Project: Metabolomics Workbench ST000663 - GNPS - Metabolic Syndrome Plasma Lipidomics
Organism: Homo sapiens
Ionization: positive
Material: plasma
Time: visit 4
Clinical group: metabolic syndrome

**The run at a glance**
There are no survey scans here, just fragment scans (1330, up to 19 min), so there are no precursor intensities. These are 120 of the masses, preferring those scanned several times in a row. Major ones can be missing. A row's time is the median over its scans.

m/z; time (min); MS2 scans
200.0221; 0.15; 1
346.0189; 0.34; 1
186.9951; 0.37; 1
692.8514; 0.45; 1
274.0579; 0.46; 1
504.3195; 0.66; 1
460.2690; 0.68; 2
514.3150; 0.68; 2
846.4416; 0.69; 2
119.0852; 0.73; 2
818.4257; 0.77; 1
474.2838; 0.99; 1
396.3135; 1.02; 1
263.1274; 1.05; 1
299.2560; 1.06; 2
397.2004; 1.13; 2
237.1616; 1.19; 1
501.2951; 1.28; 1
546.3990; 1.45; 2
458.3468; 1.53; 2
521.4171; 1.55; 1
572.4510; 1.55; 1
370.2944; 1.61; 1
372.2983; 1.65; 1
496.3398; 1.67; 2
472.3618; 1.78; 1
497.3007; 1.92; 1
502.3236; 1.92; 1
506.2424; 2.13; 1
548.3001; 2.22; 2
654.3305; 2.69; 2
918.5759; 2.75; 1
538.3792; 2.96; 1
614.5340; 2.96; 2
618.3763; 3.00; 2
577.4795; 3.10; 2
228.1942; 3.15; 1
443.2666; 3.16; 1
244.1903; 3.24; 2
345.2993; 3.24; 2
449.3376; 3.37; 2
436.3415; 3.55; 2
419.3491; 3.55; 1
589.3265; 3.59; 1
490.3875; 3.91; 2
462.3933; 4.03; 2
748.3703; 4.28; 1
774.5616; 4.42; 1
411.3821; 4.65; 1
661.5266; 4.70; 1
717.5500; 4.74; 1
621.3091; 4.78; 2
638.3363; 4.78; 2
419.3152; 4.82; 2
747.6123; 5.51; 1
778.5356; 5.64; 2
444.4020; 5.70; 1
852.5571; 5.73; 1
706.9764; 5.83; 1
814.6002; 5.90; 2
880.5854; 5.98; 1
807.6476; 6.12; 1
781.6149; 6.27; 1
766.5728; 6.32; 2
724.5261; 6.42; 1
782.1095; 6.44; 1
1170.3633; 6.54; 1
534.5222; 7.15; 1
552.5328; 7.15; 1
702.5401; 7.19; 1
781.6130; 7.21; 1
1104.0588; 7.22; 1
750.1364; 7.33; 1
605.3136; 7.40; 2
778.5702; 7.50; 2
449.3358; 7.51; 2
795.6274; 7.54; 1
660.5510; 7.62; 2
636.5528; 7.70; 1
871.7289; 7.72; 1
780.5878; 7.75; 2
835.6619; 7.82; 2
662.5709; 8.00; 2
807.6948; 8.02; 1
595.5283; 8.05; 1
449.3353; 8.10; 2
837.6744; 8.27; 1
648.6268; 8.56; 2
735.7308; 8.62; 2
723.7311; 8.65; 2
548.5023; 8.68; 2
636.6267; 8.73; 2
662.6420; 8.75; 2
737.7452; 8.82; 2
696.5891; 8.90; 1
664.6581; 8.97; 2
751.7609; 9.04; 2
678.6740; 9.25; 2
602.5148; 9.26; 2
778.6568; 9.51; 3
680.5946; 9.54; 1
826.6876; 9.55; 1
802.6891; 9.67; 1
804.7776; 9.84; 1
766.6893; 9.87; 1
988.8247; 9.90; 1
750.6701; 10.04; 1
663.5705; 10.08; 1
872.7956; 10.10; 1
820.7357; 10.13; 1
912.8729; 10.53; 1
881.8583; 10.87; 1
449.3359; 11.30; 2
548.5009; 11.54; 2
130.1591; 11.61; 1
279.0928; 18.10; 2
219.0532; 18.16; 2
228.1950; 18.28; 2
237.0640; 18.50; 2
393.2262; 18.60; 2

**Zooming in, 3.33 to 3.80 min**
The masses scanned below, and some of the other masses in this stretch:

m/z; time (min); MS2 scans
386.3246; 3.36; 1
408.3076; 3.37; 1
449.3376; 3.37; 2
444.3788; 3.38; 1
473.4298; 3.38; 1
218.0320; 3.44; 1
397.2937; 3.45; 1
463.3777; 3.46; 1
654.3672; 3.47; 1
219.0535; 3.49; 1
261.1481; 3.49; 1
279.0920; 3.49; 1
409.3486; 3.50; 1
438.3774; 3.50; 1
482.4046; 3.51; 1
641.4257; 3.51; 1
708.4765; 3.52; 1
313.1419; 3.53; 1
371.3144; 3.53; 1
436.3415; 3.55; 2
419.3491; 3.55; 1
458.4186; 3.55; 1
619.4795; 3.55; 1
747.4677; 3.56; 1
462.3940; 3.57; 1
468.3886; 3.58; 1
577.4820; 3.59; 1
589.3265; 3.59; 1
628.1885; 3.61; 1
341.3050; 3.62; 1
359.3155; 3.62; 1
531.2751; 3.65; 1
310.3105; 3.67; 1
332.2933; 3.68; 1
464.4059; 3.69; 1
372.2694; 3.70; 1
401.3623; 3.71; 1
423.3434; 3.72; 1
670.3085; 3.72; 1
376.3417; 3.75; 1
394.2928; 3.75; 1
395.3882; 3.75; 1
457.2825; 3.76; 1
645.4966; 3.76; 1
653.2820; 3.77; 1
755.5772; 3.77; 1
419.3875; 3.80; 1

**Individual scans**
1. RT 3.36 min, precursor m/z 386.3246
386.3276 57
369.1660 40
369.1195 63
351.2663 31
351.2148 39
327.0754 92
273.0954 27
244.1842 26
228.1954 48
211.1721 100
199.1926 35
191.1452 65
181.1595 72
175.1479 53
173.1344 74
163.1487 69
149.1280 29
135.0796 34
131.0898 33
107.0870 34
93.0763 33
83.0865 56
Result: Ion formula probably C22H44NO4+. Much of the strong signal is not assigned to this ion.

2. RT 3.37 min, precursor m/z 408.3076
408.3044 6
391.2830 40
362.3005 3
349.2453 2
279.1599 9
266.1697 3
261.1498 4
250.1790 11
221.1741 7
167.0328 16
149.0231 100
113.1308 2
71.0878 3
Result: C24H42NO4+; most likely C24H38O4 as [M+NH4]+. No structure assigned. (p = 0.87). Likely class: Benzene and substituted derivatives.
Peaks:
- 149.0231 C8H5O3+
- 167.0328 C8H7O4+
- 221.1741 C11H25O4+
- 250.1790 C15H24NO2+
- 279.1599 C16H23O4+
- 391.2830 C24H39O4+ (loss of NH3)

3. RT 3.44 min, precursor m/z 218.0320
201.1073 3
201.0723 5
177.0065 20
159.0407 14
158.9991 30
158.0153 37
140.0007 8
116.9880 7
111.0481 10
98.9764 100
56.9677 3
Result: Reads as calcium adduct ion (CaC6H12NO5+). (p = 0.62)

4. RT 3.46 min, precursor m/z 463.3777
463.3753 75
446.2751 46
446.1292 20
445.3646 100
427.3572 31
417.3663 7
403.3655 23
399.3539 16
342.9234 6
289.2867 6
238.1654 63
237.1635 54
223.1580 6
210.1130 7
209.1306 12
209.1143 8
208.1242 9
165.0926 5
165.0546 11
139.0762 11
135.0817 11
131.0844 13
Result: C29H51O4+; most likely C29H50O4 as [M+H]+. No structure assigned.

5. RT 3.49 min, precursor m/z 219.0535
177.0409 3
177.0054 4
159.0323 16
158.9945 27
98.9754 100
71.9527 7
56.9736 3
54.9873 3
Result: Likely metal adduct ion. (p = 0.60)

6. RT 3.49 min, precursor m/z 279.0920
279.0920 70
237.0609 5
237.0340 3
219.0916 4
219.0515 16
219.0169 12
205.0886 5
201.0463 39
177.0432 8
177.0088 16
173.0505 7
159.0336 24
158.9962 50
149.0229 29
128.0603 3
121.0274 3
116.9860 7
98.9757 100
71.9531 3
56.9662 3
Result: The ion is C18H16OP+. Much of the strong signal is not assigned to this ion.

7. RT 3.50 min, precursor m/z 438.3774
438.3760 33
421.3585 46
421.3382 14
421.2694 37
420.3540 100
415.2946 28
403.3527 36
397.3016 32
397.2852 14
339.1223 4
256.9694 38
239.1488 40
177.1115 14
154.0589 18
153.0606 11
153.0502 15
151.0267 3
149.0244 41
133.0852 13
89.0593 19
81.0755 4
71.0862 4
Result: The ion is C23H52NO6+. This scan alone may not settle the call. Much of the strong signal is not assigned to this ion.

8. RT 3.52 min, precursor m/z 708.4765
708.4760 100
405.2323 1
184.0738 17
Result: Ion formula probably C36H71NO10P+. This scan alone may not settle the call. (p = 0.77).
Peaks:
- 184.0738 C5H15NO4P+
- 708.4760 C36H71NO10P+ precursor

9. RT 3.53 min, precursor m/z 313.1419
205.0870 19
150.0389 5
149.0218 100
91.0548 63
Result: The ion is C19H21O4+. This scan alone may not settle the call.

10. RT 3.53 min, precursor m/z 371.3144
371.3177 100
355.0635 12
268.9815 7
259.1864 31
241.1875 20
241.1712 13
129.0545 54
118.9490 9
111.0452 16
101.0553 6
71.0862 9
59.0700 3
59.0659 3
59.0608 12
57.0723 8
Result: The ion is C22H43O4+.

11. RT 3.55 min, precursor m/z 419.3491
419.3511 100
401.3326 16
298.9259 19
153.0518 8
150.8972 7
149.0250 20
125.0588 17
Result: Ion formula probably C27H47O3+. This scan alone may not settle the call.

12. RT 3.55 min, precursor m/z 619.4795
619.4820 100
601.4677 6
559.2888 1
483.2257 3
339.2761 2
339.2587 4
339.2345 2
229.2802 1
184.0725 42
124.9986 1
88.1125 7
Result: Level 3: SM 28:1;O2 | C33H67N2O6P | [M+H]+.
Peaks:
- 88.1125 C5H14N+
- 184.0725 C5H15NO4P+
- 339.2345 C23H31O2+
- 339.2761 C16H40N2O3P+
- 601.4677 C33H66N2O5P+ (loss of H2O)
- 619.4820 C33H68N2O6P+ precursor

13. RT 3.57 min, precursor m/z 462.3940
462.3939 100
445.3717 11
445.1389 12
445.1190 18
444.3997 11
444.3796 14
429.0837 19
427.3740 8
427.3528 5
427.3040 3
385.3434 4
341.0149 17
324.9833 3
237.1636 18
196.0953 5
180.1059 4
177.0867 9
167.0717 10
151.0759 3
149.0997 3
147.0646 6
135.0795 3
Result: Ion formula probably C29H52NO3+. This scan alone may not settle the call.

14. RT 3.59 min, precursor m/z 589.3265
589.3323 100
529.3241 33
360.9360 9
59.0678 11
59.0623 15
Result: Ion formula probably C35H45N2O6+. Another ion of the same compound would help confirm this.

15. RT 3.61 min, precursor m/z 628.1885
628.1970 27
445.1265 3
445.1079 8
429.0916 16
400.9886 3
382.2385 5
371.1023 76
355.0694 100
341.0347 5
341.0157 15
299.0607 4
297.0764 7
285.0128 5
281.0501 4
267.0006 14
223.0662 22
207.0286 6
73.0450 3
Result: Likely siloxane background ion. (p = 0.95)

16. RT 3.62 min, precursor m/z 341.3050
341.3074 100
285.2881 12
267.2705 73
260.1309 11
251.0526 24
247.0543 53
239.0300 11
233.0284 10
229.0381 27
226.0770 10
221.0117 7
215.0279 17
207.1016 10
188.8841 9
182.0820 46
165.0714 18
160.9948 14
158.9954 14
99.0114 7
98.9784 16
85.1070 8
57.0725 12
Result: Ion formula probably C21H41O3+.

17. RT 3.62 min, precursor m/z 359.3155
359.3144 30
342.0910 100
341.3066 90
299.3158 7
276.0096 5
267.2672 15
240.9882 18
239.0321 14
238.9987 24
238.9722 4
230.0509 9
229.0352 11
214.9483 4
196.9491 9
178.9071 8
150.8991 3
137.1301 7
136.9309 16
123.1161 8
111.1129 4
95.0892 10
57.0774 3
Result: The ion is C21H43O4+. This scan alone may not settle the call.

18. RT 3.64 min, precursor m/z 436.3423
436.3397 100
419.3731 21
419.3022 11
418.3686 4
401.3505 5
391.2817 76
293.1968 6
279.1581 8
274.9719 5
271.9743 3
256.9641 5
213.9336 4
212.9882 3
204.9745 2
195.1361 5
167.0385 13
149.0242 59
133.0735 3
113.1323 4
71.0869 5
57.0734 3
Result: Ion formula probably C26H46NO4+. This scan alone may not settle the call.

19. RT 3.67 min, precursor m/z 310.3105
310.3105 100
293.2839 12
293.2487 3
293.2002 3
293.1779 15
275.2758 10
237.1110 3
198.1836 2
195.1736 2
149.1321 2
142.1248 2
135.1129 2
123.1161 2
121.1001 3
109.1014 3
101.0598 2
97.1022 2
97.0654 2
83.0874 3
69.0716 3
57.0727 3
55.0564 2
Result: Ion formula probably C20H40NO+.

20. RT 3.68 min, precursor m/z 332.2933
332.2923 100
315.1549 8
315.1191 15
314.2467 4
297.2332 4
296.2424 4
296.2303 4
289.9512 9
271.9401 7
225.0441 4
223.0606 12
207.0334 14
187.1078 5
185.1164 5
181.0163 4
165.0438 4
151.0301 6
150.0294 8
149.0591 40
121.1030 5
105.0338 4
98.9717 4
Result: Ion formula probably C20H39NNaO+. Another ion of the same compound would help confirm this.

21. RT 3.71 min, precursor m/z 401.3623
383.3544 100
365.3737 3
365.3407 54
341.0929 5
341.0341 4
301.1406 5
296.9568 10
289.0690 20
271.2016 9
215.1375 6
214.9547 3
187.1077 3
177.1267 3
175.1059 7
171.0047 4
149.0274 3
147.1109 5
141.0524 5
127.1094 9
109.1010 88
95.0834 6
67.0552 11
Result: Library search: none. Tentative formulas, best first: C24H49O4+ 0.95. The first would be C24H48O4 as [M+H]+. If C24H49O4+: fragment formulas: 383.3544 C24H47O3+, 365.3407 C24H45O2+, 109.1010 C8H13+, 67.0552 C5H7+. Precursor loses H2O to 383.3544.

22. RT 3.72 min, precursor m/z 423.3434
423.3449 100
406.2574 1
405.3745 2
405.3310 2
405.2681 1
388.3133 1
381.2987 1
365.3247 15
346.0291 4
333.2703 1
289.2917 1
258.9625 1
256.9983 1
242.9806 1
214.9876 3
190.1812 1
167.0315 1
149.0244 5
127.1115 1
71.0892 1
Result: The ion is C24H48NaO4+. Another ion of the same compound would help confirm this.

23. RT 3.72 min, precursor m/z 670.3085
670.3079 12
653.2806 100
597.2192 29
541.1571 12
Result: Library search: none. Tentative formulas, best first: C32H48NO14+ 0.31; C36H43F3N3O6+ 0.11.

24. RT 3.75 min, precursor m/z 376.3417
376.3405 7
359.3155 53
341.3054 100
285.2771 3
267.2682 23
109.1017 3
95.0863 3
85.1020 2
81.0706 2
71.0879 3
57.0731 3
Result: C21H46NO4+; most likely C21H42O4 as [M+NH4]+. No structure assigned. (p = 1.00). Likely class: Glycerolipids.
Peaks:
- 267.2682 C18H35O+
- 341.3054 C21H41O3+ (loss of H2O + NH3)
- 359.3155 C21H43O4+ (loss of NH3)
- 376.3405 C21H46NO4+ precursor

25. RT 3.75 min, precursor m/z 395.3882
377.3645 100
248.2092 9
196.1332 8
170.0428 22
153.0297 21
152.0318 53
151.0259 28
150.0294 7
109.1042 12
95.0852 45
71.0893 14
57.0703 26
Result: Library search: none. No formula scored well. By mass alone: 150.0294 C6H4N3O2+, 95.0852 C7H11+, 57.0703 C4H9+.

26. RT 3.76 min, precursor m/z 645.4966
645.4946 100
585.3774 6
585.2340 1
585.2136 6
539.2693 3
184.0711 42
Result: The ion is C35H70N2O6P+. This scan alone may not settle the call.

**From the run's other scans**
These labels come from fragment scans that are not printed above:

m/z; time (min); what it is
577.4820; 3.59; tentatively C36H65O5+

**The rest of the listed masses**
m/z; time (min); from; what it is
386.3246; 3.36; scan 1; tentatively C22H44NO4+ (the spectrum may be mixed)
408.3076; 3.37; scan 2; probably C24H38O4 [M+NH4]+
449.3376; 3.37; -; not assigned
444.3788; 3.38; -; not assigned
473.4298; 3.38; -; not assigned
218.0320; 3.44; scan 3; probably a calcium adduct ion
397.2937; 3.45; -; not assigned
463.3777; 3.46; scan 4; probably C29H50O4 [M+H]+
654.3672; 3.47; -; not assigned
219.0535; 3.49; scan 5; probably a metal adduct ion
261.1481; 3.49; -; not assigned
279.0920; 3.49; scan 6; probably C18H16OP+ (the spectrum may be mixed)
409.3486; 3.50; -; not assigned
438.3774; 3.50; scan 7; probably C23H52NO6+ (the spectrum may be mixed)
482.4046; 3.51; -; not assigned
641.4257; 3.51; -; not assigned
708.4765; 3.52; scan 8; tentatively C36H71NO10P+
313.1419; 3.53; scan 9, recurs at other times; probably C19H21O4+ (perhaps background, or a peak's tail)
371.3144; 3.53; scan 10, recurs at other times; probably C22H43O4+ (perhaps background, or a peak's tail)
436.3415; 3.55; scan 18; tentatively C26H46NO4+
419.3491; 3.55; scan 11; tentatively C27H47O3+
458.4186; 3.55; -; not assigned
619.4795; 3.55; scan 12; SM 28:1;O2, C33H67N2O6P [M+H]+
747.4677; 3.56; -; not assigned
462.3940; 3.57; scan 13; tentatively C29H52NO3+
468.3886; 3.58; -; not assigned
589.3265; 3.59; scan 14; tentatively C35H45N2O6+
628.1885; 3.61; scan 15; probably a siloxane background ion
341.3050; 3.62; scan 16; tentatively C21H41O3+
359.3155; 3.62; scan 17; probably C21H43O4+
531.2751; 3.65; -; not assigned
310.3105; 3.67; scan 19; tentatively C20H40NO+
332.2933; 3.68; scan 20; tentatively C20H39NNaO+
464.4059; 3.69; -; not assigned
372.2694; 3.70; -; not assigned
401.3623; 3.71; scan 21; not assigned
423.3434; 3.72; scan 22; probably C24H48NaO4+
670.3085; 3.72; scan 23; not assigned
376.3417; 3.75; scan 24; probably C21H42O4 [M+NH4]+
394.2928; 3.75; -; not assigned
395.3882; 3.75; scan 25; not assigned
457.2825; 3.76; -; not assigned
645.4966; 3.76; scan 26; probably C35H70N2O6P+
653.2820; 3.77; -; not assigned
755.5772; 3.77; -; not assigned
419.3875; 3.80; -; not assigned